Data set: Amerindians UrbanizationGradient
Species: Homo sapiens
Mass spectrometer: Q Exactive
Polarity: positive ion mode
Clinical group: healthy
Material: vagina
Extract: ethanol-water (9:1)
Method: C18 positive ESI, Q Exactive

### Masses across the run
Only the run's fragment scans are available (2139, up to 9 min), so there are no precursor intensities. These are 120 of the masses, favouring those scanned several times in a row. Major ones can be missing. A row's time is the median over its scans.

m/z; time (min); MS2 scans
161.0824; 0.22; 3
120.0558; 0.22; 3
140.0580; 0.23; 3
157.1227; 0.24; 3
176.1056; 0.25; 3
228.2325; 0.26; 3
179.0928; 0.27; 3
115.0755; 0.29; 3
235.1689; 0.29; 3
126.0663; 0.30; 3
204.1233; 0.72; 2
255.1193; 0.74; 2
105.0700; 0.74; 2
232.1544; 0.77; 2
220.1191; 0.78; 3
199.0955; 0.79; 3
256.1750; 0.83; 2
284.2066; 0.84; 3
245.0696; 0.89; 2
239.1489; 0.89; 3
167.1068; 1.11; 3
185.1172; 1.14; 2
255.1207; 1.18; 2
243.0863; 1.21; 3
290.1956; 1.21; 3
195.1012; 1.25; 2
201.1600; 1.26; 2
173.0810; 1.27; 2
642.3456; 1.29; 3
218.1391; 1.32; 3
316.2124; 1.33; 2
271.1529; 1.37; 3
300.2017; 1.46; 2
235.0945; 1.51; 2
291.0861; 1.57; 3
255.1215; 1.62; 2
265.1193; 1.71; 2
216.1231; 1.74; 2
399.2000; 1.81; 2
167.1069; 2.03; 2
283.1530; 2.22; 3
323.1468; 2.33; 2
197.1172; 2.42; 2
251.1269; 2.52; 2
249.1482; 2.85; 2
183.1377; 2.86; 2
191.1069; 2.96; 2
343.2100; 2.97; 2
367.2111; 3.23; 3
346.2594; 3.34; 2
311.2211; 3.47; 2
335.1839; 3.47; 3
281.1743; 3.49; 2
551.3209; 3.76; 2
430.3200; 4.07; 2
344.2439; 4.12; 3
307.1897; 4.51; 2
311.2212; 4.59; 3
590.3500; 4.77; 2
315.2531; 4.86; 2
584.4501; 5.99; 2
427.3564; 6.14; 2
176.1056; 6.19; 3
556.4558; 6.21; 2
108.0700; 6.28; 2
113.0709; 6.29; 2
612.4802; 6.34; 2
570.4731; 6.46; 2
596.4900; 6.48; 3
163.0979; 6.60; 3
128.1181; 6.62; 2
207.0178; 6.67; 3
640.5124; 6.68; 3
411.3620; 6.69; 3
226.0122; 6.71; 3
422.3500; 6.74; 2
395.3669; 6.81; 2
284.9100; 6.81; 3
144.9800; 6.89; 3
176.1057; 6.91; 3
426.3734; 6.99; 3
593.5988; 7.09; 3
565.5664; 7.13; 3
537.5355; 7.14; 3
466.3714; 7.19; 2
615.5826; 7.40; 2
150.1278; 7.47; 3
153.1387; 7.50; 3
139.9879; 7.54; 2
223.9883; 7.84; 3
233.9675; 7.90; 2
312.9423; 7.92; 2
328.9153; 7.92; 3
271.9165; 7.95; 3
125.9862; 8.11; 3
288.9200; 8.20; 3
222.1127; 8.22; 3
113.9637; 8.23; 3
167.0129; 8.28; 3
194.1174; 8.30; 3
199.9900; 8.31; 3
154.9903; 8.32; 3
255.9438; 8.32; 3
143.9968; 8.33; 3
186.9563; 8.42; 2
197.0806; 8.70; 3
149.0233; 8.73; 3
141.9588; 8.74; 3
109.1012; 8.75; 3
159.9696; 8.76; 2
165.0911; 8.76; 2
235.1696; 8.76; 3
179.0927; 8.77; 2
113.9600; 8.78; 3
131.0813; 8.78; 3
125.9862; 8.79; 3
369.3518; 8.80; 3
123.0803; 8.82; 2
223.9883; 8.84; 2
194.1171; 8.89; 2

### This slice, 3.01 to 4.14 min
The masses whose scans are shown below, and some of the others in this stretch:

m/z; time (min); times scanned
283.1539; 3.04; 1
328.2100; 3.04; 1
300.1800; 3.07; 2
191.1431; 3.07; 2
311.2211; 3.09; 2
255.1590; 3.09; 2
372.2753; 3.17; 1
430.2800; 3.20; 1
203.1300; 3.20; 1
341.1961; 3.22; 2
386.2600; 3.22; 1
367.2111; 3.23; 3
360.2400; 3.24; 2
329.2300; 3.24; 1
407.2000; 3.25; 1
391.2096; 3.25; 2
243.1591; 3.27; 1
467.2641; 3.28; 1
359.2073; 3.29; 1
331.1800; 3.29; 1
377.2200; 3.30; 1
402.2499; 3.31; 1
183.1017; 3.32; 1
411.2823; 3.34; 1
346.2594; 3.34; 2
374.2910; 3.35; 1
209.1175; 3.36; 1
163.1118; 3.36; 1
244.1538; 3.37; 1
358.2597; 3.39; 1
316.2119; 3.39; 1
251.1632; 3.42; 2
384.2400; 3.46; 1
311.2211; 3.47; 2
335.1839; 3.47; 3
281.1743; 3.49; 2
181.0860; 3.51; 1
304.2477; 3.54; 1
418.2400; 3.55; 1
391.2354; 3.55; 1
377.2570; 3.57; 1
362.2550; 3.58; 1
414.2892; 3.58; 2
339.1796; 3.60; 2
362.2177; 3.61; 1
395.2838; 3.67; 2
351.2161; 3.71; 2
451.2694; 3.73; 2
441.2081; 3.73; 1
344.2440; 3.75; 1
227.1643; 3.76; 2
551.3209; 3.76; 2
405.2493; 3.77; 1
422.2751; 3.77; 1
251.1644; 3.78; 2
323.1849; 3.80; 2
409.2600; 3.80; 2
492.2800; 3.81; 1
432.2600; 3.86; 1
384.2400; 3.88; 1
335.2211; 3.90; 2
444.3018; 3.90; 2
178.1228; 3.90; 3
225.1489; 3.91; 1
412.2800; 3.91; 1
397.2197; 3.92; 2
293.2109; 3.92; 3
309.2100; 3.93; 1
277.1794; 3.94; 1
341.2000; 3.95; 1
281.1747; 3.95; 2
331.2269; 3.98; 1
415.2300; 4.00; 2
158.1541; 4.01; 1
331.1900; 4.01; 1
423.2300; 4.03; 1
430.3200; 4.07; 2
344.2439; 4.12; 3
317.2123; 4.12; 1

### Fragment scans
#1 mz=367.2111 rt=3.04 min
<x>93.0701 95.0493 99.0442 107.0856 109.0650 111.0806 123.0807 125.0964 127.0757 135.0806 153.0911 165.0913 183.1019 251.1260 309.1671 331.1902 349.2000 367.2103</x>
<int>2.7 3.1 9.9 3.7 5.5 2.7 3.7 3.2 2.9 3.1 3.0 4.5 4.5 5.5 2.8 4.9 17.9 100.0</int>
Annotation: Ion formula probably C18H32NaO6+.
Peak formulas, by exact mass:
  93.0701 C7H9+
  95.0493 C6H7O+
  99.0442 C5H7O2+
  107.0856 C8H11+
  109.0650 C7H9O+
  111.0806 C7H11O+
  127.0757 C7H11O2+
  153.0911 C9H13O2+
  165.0913 C10H13O2+
  183.1019 C10H15O3+
  251.1260 C12H20NaO4+
  309.1671 C15H26NaO5+
  349.2000 C18H30NaO5+
  367.2103 precursor

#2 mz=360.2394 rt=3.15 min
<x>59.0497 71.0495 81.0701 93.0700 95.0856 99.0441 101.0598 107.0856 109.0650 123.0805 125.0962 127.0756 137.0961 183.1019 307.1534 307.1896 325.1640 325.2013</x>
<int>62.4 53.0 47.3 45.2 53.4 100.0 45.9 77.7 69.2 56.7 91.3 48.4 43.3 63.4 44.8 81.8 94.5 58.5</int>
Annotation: Ion C18H34NO6+, likely [M+NH4]+ of C18H30O6; structure open.
Peak formulas, by exact mass:
  59.0497 C3H7O+
  71.0495 C4H7O+
  81.0701 C6H9+
  93.0700 C7H9+
  95.0856 C7H11+
  99.0441 C5H7O2+
  101.0598 C5H9O2+
  107.0856 C8H11+
  109.0650 C7H9O+
  127.0756 C7H11O2+
  137.0961 C9H13O+
  183.1019 C10H15O3+
  307.1896 C18H27O4+
  325.2013 C18H29O5+

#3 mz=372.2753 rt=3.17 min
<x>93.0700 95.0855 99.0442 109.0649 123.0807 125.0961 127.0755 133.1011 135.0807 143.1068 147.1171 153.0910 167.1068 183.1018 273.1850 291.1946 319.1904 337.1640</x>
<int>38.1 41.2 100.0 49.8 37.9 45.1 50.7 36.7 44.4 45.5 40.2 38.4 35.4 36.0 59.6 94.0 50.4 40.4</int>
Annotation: Ion C20H38NO5+, likely [M+NH4]+ of C20H34O5; structure open. A better scan would help confirm this.
Peak formulas, by exact mass:
  93.0700 C7H9+
  95.0855 C7H11+
  99.0442 C5H7O2+
  109.0649 C7H9O+
  127.0755 C7H11O2+
  143.1068 C8H15O2+
  147.1171 C11H15+
  153.0910 C9H13O2+
  167.1068 C10H15O2+
  183.1018 C10H15O3+
  273.1850 C18H25O2+
  291.1946 C18H27O3+

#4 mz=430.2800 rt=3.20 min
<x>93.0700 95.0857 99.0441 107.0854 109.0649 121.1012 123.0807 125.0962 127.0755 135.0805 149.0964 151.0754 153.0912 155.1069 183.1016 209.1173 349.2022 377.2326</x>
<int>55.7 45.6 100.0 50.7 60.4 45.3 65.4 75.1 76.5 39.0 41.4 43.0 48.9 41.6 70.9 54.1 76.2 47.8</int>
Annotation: Ion C22H40NO7+, likely [M+NH4]+ of C22H36O7; structure open. A better scan would help confirm this.
Peak formulas, by exact mass:
  93.0700 C7H9+
  95.0857 C7H11+
  99.0441 C5H7O2+
  107.0854 C8H11+
  109.0649 C7H9O+
  127.0755 C7H11O2+
  149.0964 C10H13O+
  151.0754 C9H11O2+
  153.0912 C9H13O2+
  155.1069 C9H15O2+
  183.1016 C10H15O3+
  209.1173 C12H17O3+
  349.2022 C20H29O5+
  377.2326 C22H33O5+

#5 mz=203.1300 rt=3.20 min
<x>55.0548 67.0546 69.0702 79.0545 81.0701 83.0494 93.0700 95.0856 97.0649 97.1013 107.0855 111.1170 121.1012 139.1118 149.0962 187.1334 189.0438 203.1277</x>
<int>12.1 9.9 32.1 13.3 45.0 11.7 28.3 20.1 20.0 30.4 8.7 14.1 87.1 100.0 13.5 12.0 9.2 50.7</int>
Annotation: Ion C10H19O4+, likely [M+H]+ of C10H18O4; structure open.
Peak formulas, by exact mass:
  55.0548 C4H7+
  67.0546 C5H7+
  69.0702 C5H9+
  79.0545 C6H7+
  81.0701 C6H9+
  83.0494 C5H7O+
  93.0700 C7H9+
  95.0856 C7H11+
  97.0649 C6H9O+
  97.1013 C7H13+
  107.0855 C8H11+
  111.1170 C8H15+
  139.1118 C9H15O+
  149.0962 C10H13O+
  203.1277 precursor

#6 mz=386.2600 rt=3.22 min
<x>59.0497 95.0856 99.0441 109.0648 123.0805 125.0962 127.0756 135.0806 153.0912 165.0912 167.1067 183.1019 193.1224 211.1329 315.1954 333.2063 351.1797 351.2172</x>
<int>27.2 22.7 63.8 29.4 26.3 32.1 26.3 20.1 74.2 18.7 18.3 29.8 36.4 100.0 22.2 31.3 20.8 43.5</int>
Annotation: Low-mass fragments fit 95.0856 C7H11+, 59.0497 C3H7O+.

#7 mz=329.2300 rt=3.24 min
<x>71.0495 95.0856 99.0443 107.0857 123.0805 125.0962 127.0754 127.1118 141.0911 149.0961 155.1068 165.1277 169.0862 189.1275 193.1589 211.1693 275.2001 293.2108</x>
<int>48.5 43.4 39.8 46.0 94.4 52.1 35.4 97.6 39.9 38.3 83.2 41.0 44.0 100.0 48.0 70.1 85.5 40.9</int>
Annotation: Ion C18H33O5+, likely [M+H]+ of C18H32O5; structure open.
Peak formulas, by exact mass:
  71.0495 C4H7O+
  95.0856 C7H11+
  99.0443 C5H7O2+
  107.0857 C8H11+
  127.0754 C7H11O2+
  127.1118 C8H15O+
  141.0911 C8H13O2+
  149.0961 C10H13O+
  155.1068 C9H15O2+
  165.1277 C11H17O+
  169.0862 C9H13O3+
  193.1589 C13H21O+
  211.1693 C13H23O2+
  275.2001 C18H27O2+
  293.2108 C18H29O3+

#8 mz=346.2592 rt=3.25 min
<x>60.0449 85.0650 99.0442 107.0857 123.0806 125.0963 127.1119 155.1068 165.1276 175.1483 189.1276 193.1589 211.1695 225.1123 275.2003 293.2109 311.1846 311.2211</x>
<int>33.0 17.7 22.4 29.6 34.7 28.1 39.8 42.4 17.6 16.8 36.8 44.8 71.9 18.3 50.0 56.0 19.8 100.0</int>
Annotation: Ion formula probably C18H36NO5+.
Peak formulas, by exact mass:
  85.0650 C5H9O+
  99.0442 C5H7O2+
  107.0857 C8H11+
  127.1119 C8H15O+
  155.1068 C9H15O2+
  165.1276 C11H17O+
  175.1483 C13H19+
  189.1276 C13H17O+
  211.1695 C13H23O2+
  275.2003 C18H27O2+
  293.2109 C18H29O3+
  311.2211 C18H31O4+

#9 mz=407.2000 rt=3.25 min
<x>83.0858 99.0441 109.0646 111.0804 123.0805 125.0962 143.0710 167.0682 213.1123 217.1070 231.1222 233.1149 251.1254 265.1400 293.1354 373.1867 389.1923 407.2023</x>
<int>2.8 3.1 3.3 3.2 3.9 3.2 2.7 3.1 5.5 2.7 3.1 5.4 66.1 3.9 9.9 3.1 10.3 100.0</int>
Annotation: Candidate ion formulas, none certain: C17H31N2O9+, score 0.18.

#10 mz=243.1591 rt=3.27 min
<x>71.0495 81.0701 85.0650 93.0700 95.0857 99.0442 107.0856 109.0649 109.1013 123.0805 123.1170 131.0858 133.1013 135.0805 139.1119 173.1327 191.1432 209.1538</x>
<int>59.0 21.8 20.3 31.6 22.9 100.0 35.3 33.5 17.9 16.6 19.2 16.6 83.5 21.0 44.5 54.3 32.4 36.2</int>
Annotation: Ion C13H23O4+, likely [M+H]+ of C13H22O4; structure open.
Peak formulas, by exact mass:
  71.0495 C4H7O+
  81.0701 C6H9+
  85.0650 C5H9O+
  93.0700 C7H9+
  95.0857 C7H11+
  99.0442 C5H7O2+
  107.0856 C8H11+
  109.0649 C7H9O+
  109.1013 C8H13+
  123.1170 C9H15+
  131.0858 C10H11+
  139.1119 C9H15O+

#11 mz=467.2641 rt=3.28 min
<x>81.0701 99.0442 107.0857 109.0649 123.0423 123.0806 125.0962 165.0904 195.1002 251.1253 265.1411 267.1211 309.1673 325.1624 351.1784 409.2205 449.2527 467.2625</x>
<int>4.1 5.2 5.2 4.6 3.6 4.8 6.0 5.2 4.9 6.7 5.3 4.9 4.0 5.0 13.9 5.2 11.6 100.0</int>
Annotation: Ion C23H40NaO8+, likely [M+Na]+ of C23H40O8; structure open. A better scan would help confirm this.
Peak formulas, by exact mass:
  81.0701 C6H9+
  99.0442 C5H7O2+
  107.0857 C8H11+
  109.0649 C7H9O+
  123.0423 C5H8NaO2+
  165.0904 C10H13O2+
  195.1002 C9H16NaO3+
  251.1253 C12H20NaO4+
  265.1411 C13H22NaO4+
  267.1211 C12H20NaO5+
  309.1673 C15H26NaO5+
  325.1624 C15H26NaO6+
  351.1784 C17H28NaO6+
  449.2527 C23H38NaO7+
  467.2625 precursor

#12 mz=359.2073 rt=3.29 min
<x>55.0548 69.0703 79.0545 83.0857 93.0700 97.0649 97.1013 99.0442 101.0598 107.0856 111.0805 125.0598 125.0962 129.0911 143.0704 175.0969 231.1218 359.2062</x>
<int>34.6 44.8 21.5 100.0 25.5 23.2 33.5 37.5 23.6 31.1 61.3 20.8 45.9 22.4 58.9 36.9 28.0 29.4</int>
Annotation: Ion C18H31O7+, likely [M+H]+ of C18H30O7; structure open.
Peak formulas, by exact mass:
  55.0548 C4H7+
  69.0703 C5H9+
  79.0545 C6H7+
  83.0857 C6H11+
  93.0700 C7H9+
  97.0649 C6H9O+
  97.1013 C7H13+
  99.0442 C5H7O2+
  101.0598 C5H9O2+
  107.0856 C8H11+
  111.0805 C7H11O+
  125.0598 C7H9O2+
  129.0911 C7H13O2+
  143.0704 C7H11O3+
  175.0969 C8H15O4+
  231.1218 C11H19O5+
  359.2062 precursor

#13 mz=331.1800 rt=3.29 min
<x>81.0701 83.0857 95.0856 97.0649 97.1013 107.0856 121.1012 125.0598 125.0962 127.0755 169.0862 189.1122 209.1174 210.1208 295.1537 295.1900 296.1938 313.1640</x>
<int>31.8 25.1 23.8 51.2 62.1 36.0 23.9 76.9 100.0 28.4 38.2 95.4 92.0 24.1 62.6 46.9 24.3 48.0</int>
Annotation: Low-mass fragments fit 107.0856 C8H11+, 97.1013 C7H13+, 95.0856 C7H11+, 83.0857 C6H11+, 81.0701 C6H9+.

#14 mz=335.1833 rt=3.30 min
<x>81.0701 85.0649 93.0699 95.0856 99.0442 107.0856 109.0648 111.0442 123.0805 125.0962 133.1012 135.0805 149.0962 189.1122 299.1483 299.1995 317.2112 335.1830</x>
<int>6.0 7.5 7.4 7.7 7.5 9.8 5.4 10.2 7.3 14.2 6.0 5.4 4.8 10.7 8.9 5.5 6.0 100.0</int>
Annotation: Ion C17H28NaO5+, likely [M+Na]+ of C17H28O5; structure open. Another ion of the same compound would help confirm this.
Peak formulas, by exact mass:
  81.0701 C6H9+
  85.0649 C5H9O+
  93.0699 C7H9+
  95.0856 C7H11+
  99.0442 C5H7O2+
  107.0856 C8H11+
  109.0648 C7H9O+
  111.0442 C6H7O2+
  149.0962 C10H13O+
  189.1122 C9H17O4+
  335.1830 precursor

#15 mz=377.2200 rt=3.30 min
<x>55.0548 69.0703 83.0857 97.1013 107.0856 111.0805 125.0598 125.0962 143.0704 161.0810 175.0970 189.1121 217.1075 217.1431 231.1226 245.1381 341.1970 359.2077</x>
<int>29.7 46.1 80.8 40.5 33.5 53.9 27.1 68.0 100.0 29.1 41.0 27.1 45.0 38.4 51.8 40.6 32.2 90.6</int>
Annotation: Low-mass fragments fit 107.0856 C8H11+, 97.1013 C7H13+, 83.0857 C6H11+, 69.0703 C5H9+, 55.0548 C4H7+. Candidate ion formulas, none certain: C17H34N2O5P+, score 0.40; C19H29N4O4+, score 0.11.

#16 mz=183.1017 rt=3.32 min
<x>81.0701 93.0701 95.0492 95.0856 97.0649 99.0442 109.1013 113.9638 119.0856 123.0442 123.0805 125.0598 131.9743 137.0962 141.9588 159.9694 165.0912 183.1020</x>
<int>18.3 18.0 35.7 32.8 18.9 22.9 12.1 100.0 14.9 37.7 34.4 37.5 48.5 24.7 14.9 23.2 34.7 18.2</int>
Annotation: Ion C10H15O3+, likely [M+H]+ of C10H14O3; structure open.
Peak formulas, by exact mass:
  81.0701 C6H9+
  93.0701 C7H9+
  95.0492 C6H7O+
  95.0856 C7H11+
  97.0649 C6H9O+
  99.0442 C5H7O2+
  109.1013 C8H13+
  119.0856 C9H11+
  123.0442 C7H7O2+
  125.0598 C7H9O2+
  137.0962 C9H13O+
  165.0912 C10H13O2+
  183.1020 precursor

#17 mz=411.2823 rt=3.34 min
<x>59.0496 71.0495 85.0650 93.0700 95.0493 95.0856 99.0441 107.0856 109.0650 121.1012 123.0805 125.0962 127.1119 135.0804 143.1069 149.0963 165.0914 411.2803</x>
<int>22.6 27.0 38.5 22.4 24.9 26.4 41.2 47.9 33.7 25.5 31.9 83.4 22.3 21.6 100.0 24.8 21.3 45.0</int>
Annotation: Low-mass fragments fit 107.0856 C8H11+, 95.0856 C7H11+, 93.0700 C7H9+, 71.0495 C4H7O+, 59.0496 C3H7O+.

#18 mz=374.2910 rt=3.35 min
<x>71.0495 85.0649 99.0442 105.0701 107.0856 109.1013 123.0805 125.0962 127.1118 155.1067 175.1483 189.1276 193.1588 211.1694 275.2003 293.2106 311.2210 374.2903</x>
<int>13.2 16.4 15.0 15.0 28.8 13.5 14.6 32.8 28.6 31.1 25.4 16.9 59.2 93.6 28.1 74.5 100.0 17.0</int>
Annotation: Ion formula probably C20H40NO5+. A better scan would help confirm this.
Peak formulas, by exact mass:
  71.0495 C4H7O+
  85.0649 C5H9O+
  99.0442 C5H7O2+
  105.0701 C8H9+
  107.0856 C8H11+
  109.1013 C8H13+
  127.1118 C8H15O+
  155.1067 C9H15O2+
  175.1483 C13H19+
  189.1276 C13H17O+
  193.1588 C13H21O+
  211.1694 C13H23O2+
  275.2003 C18H27O2+
  293.2106 C18H29O3+
  311.2210 C18H31O4+
  374.2903 precursor

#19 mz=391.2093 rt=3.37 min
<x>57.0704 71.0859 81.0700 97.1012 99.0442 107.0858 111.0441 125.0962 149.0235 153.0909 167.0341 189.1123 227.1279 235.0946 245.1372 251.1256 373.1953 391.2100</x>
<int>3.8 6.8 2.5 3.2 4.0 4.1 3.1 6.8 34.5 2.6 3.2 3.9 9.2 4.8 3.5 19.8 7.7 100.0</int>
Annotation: Ion C20H32NaO6+, likely [M+Na]+ of C20H32O6; structure open.
Peak formulas, by exact mass:
  57.0704 C4H9+
  71.0859 C5H11+
  81.0700 C6H9+
  97.1012 C7H13+
  99.0442 C5H7O2+
  107.0858 C8H11+
  111.0441 C6H7O2+
  149.0235 C8H5O3+
  153.0909 C9H13O2+
  167.0341 C8H7O4+
  189.1123 C9H17O4+
  227.1279 C12H19O4+
  235.0946 C11H16NaO4+
  251.1256 C12H20NaO4+
  391.2100 precursor

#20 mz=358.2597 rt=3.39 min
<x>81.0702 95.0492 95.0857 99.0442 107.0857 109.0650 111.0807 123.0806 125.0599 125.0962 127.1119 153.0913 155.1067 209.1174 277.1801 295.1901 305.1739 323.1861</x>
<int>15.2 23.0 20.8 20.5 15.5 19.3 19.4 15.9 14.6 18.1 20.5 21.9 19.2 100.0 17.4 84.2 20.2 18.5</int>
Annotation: Ion C19H36NO5+, likely [M+NH4]+ of C19H32O5; structure open. A better scan would help confirm this.
Peak formulas, by exact mass:
  81.0702 C6H9+
  95.0492 C6H7O+
  95.0857 C7H11+
  99.0442 C5H7O2+
  107.0857 C8H11+
  109.0650 C7H9O+
  111.0807 C7H11O+
  125.0599 C7H9O2+
  127.1119 C8H15O+
  153.0913 C9H13O2+
  155.1067 C9H15O2+
  277.1801 C17H25O3+
  295.1901 C17H27O4+

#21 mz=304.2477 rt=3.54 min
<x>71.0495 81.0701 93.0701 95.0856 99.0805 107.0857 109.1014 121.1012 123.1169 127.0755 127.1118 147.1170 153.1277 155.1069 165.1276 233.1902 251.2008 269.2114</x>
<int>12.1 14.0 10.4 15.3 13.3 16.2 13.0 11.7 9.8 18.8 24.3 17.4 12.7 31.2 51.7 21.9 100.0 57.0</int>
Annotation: Ion C16H34NO4+, likely [M+NH4]+ of C16H30O4; structure open.
Peak formulas, by exact mass:
  71.0495 C4H7O+
  81.0701 C6H9+
  93.0701 C7H9+
  95.0856 C7H11+
  99.0805 C6H11O+
  107.0857 C8H11+
  109.1014 C8H13+
  123.1169 C9H15+
  127.0755 C7H11O2+
  127.1118 C8H15O+
  147.1170 C11H15+
  153.1277 C10H17O+
  155.1069 C9H15O2+
  165.1276 C11H17O+
  233.1902 C16H25O+
  251.2008 C16H27O2+
  269.2114 C16H29O3+

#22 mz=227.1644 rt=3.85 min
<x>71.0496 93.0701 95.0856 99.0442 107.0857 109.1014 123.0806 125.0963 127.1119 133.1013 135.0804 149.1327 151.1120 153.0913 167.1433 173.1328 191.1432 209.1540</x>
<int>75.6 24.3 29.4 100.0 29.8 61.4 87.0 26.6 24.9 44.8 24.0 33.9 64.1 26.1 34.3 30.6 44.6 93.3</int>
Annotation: Ion C13H23O3+, likely [M+H]+ of C13H22O3; structure open.
Candidates for C13H22O3 [M+H]+, with the chance of each:
  6,6-dimethyl-2,5,10-undecanetrione, CC(=O)CCCC(C)(C)C(=O)CCC(C)=O 18%
  something else 82%
Peak formulas, by exact mass:
  71.0496 C4H7O+
  93.0701 C7H9+
  95.0856 C7H11+
  99.0442 C5H7O2+
  107.0857 C8H11+
  109.1014 C8H13+
  127.1119 C8H15O+
  149.1327 C11H17+
  151.1120 C10H15O+
  153.0913 C9H13O2+
  167.1433 C11H19O+
  173.1328 C13H17+
  191.1432 C13H19O+
  209.1540 C13H21O2+

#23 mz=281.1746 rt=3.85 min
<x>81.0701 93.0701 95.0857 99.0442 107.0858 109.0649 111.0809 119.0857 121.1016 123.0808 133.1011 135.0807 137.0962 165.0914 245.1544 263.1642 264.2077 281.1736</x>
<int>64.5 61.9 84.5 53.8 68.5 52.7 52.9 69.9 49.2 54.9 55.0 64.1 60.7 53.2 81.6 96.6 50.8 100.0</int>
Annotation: The ion is C16H25O4+.
Peak formulas, by exact mass:
  81.0701 C6H9+
  93.0701 C7H9+
  95.0857 C7H11+
  99.0442 C5H7O2+
  107.0858 C8H11+
  109.0649 C7H9O+
  111.0809 C7H11O+
  119.0857 C9H11+
  137.0962 C9H13O+
  165.0914 C10H13O2+
  245.1544 C16H21O2+
  263.1642 C16H23O3+
  281.1736 precursor

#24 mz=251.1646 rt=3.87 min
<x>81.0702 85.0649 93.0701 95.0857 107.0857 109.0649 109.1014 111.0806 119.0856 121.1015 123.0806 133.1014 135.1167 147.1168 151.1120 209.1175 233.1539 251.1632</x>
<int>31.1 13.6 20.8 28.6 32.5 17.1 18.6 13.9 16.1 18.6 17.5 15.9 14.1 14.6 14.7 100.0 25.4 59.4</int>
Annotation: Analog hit: 2-Methyl-6-methylidene-9-propan-2-yl-11-oxatricyclo[6.2.1.01,5]undecan-8-ol | C=C1CC2(O)OC3(CC2C(C)C)C(C)CCC13 | [M+H-H2O]+ | delta +31.9898 | +O2. (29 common, 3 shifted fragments) Ion formula C15H23O3+. Treat the relationship as a lead only.
Peak formulas, by exact mass:
  81.0702 C6H9+
  85.0649 C5H9O+
  93.0701 C7H9+
  95.0857 C7H11+
  107.0857 C8H11+
  109.0649 C7H9O+
  109.1014 C8H13+
  111.0806 C7H11O+
  119.0856 C9H11+
  135.1167 C10H15+
  147.1168 C11H15+
  209.1175 C12H17O3+
  233.1539 C15H21O2+
  251.1632 precursor

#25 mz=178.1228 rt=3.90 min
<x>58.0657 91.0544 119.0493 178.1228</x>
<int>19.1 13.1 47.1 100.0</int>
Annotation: The ion is C11H16NO+.
Candidates for C11H16NO [M]+, with the chance of each:
  (3-formylphenyl)methyl-trimethylazanium, C[N+](C)(C)Cc1cccc(C=O)c1 30%
  (2-formylphenyl)methyl-trimethylazanium, C[N+](C)(C)Cc1ccccc1C=O 27%
  trimethyl(phenacyl)azanium, C[N+](C)(C)CC(=O)c1ccccc1 16%
  (4-formylphenyl)methyl-trimethylazanium, C[N+](C)(C)Cc1ccc(C=O)cc1 4%
  something else 23%
Peak formulas, by exact mass:
  58.0657 C3H8N+
  91.0544 C7H7+
  119.0493 C8H7O+
  178.1228 precursor

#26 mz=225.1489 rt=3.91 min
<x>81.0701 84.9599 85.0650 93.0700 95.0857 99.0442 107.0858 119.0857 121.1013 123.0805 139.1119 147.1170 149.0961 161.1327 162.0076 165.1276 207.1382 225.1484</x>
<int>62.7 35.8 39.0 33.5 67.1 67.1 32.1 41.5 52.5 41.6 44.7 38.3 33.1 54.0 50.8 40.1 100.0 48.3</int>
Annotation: The ion is C13H21O3+.
Peak formulas, by exact mass:
  81.0701 C6H9+
  85.0650 C5H9O+
  93.0700 C7H9+
  95.0857 C7H11+
  99.0442 C5H7O2+
  107.0858 C8H11+
  119.0857 C9H11+
  139.1119 C9H15O+
  147.1170 C11H15+
  149.0961 C10H13O+
  161.1327 C12H17+
  165.1276 C11H17O+
  207.1382 C13H19O2+
  225.1484 precursor

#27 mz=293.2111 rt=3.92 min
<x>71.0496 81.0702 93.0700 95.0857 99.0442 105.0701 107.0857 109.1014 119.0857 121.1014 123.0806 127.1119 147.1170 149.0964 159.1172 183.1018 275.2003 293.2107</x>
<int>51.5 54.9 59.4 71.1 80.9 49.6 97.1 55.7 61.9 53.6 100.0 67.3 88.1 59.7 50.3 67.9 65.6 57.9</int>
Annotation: The ion is C18H29O3+.
Peak formulas, by exact mass:
  71.0496 C4H7O+
  81.0702 C6H9+
  93.0700 C7H9+
  95.0857 C7H11+
  99.0442 C5H7O2+
  105.0701 C8H9+
  107.0857 C8H11+
  109.1014 C8H13+
  119.0857 C9H11+
  127.1119 C8H15O+
  147.1170 C11H15+
  149.0964 C10H13O+
  159.1172 C12H15+
  183.1018 C10H15O3+
  275.2003 C18H27O2+
  293.2107 precursor

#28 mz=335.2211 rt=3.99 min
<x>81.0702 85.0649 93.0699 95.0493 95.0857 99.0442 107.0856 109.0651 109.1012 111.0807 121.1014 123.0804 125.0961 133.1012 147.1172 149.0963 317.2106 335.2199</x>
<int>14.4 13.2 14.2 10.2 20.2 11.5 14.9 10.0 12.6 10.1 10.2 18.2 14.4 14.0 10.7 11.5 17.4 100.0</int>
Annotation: The ion is C20H31O4+.
Peak formulas, by exact mass:
  81.0702 C6H9+
  85.0649 C5H9O+
  93.0699 C7H9+
  95.0493 C6H7O+
  95.0857 C7H11+
  99.0442 C5H7O2+
  107.0856 C8H11+
  109.0651 C7H9O+
  109.1012 C8H13+
  111.0807 C7H11O+
  147.1172 C11H15+
  149.0963 C10H13O+
  317.2106 C20H29O3+
  335.2199 precursor

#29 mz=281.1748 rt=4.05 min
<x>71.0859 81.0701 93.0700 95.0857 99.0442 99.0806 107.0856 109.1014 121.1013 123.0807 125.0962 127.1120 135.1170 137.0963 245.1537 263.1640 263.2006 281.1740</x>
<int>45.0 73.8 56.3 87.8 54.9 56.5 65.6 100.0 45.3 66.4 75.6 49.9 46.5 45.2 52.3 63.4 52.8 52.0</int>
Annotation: The ion is C16H25O4+.
Peak formulas, by exact mass:
  71.0859 C5H11+
  81.0701 C6H9+
  93.0700 C7H9+
  95.0857 C7H11+
  99.0442 C5H7O2+
  99.0806 C6H11O+
  107.0856 C8H11+
  109.1014 C8H13+
  127.1120 C8H15O+
  135.1170 C10H15+
  137.0963 C9H13O+
  245.1537 C16H21O2+
  263.1640 C16H23O3+
  281.1740 precursor

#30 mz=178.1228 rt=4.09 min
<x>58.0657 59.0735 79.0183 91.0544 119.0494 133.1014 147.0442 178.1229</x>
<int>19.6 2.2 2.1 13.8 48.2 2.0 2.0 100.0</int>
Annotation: The ion is C11H16NO+.
Candidates for C11H16NO [M]+, with the chance of each:
  (2-formylphenyl)methyl-trimethylazanium, C[N+](C)(C)Cc1ccccc1C=O 16%
  trimethyl(phenacyl)azanium, C[N+](C)(C)CC(=O)c1ccccc1 9%
  (3-formylphenyl)methyl-trimethylazanium, C[N+](C)(C)Cc1cccc(C=O)c1 6%
  something else 69%
Peak formulas, by exact mass:
  58.0657 C3H8N+
  79.0183 C5H3O+
  91.0544 C7H7+
  119.0494 C8H7O+
  178.1229 precursor

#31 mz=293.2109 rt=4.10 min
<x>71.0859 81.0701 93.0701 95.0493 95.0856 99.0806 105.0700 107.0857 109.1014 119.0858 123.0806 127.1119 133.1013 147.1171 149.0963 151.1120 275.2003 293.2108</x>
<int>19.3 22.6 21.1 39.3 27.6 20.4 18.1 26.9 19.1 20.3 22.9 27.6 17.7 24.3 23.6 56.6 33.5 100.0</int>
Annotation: The ion is C18H29O3+.
Peak formulas, by exact mass:
  71.0859 C5H11+
  81.0701 C6H9+
  93.0701 C7H9+
  95.0493 C6H7O+
  95.0856 C7H11+
  99.0806 C6H11O+
  105.0700 C8H9+
  107.0857 C8H11+
  109.1014 C8H13+
  119.0858 C9H11+
  127.1119 C8H15O+
  147.1171 C11H15+
  149.0963 C10H13O+
  151.1120 C10H15O+
  275.2003 C18H27O2+
  293.2108 precursor

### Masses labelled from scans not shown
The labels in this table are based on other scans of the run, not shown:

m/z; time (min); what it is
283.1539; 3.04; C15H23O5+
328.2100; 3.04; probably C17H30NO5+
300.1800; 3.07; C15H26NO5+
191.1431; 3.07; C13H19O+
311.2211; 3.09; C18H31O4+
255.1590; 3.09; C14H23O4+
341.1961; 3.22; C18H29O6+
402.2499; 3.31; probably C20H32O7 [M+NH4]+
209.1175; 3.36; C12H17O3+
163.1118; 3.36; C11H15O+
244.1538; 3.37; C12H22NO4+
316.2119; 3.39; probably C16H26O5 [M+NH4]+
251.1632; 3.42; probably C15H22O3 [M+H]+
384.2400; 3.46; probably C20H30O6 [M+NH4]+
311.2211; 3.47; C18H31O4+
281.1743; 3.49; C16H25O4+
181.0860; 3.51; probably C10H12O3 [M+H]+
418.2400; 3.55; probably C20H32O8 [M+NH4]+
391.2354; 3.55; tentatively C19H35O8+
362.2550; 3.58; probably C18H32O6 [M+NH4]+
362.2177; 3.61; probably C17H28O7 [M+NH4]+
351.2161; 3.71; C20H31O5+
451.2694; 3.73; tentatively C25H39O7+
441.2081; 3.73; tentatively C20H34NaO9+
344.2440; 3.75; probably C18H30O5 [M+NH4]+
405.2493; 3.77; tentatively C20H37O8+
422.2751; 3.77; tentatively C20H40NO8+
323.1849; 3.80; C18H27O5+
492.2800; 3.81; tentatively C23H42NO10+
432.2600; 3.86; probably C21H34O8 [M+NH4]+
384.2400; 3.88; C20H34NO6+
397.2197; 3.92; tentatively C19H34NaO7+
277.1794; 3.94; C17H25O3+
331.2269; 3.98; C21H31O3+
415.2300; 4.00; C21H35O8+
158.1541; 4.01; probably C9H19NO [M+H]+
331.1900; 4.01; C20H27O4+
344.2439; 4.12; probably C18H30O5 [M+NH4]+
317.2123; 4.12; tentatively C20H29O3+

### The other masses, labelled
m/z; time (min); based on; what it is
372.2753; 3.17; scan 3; probably C20H34O5 [M+NH4]+
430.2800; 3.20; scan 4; probably C22H36O7 [M+NH4]+
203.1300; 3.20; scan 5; probably C10H18O4 [M+H]+
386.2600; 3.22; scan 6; not assigned
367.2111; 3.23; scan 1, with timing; tentatively C18H32NaO6+, though it may just be [M+H-H2O]+ of the molecule that gives 402.2499 (C20H32O7)
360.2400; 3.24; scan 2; probably C18H30O6 [M+NH4]+
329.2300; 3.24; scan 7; probably C18H32O5 [M+H]+
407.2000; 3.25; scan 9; not assigned
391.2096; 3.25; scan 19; probably C20H32O6 [M+Na]+
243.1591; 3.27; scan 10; probably C13H22O4 [M+H]+
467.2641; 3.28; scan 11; probably C23H40O8 [M+Na]+
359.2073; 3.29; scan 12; probably C18H30O7 [M+H]+
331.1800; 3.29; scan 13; not assigned
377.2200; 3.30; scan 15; not assigned
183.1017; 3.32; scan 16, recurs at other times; probably C10H14O3 [M+H]+ (perhaps background, or a peak's tail)
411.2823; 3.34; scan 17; not assigned
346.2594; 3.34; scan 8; tentatively C18H36NO5+
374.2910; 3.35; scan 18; tentatively C20H40NO5+
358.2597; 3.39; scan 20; probably C19H32O5 [M+NH4]+
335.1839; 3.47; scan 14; probably C17H28O5 [M+Na]+
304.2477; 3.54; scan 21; probably C16H30O4 [M+NH4]+
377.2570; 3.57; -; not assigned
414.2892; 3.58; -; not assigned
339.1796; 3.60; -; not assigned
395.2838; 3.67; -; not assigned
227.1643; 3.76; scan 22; probably C13H22O3 [M+H]+
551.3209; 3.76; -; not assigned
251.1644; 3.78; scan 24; C15H23O3+
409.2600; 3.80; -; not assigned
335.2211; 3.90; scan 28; C20H31O4+
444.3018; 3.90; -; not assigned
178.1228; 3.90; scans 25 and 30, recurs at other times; C11H16NO+ (perhaps background, or a peak's tail)
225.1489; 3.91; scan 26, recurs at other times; C13H21O3+ (perhaps background, or a peak's tail)
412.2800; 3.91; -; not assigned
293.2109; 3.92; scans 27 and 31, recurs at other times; C18H29O3+ (perhaps background, or a peak's tail)
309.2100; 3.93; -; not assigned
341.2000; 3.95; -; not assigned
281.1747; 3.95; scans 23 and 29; C16H25O4+
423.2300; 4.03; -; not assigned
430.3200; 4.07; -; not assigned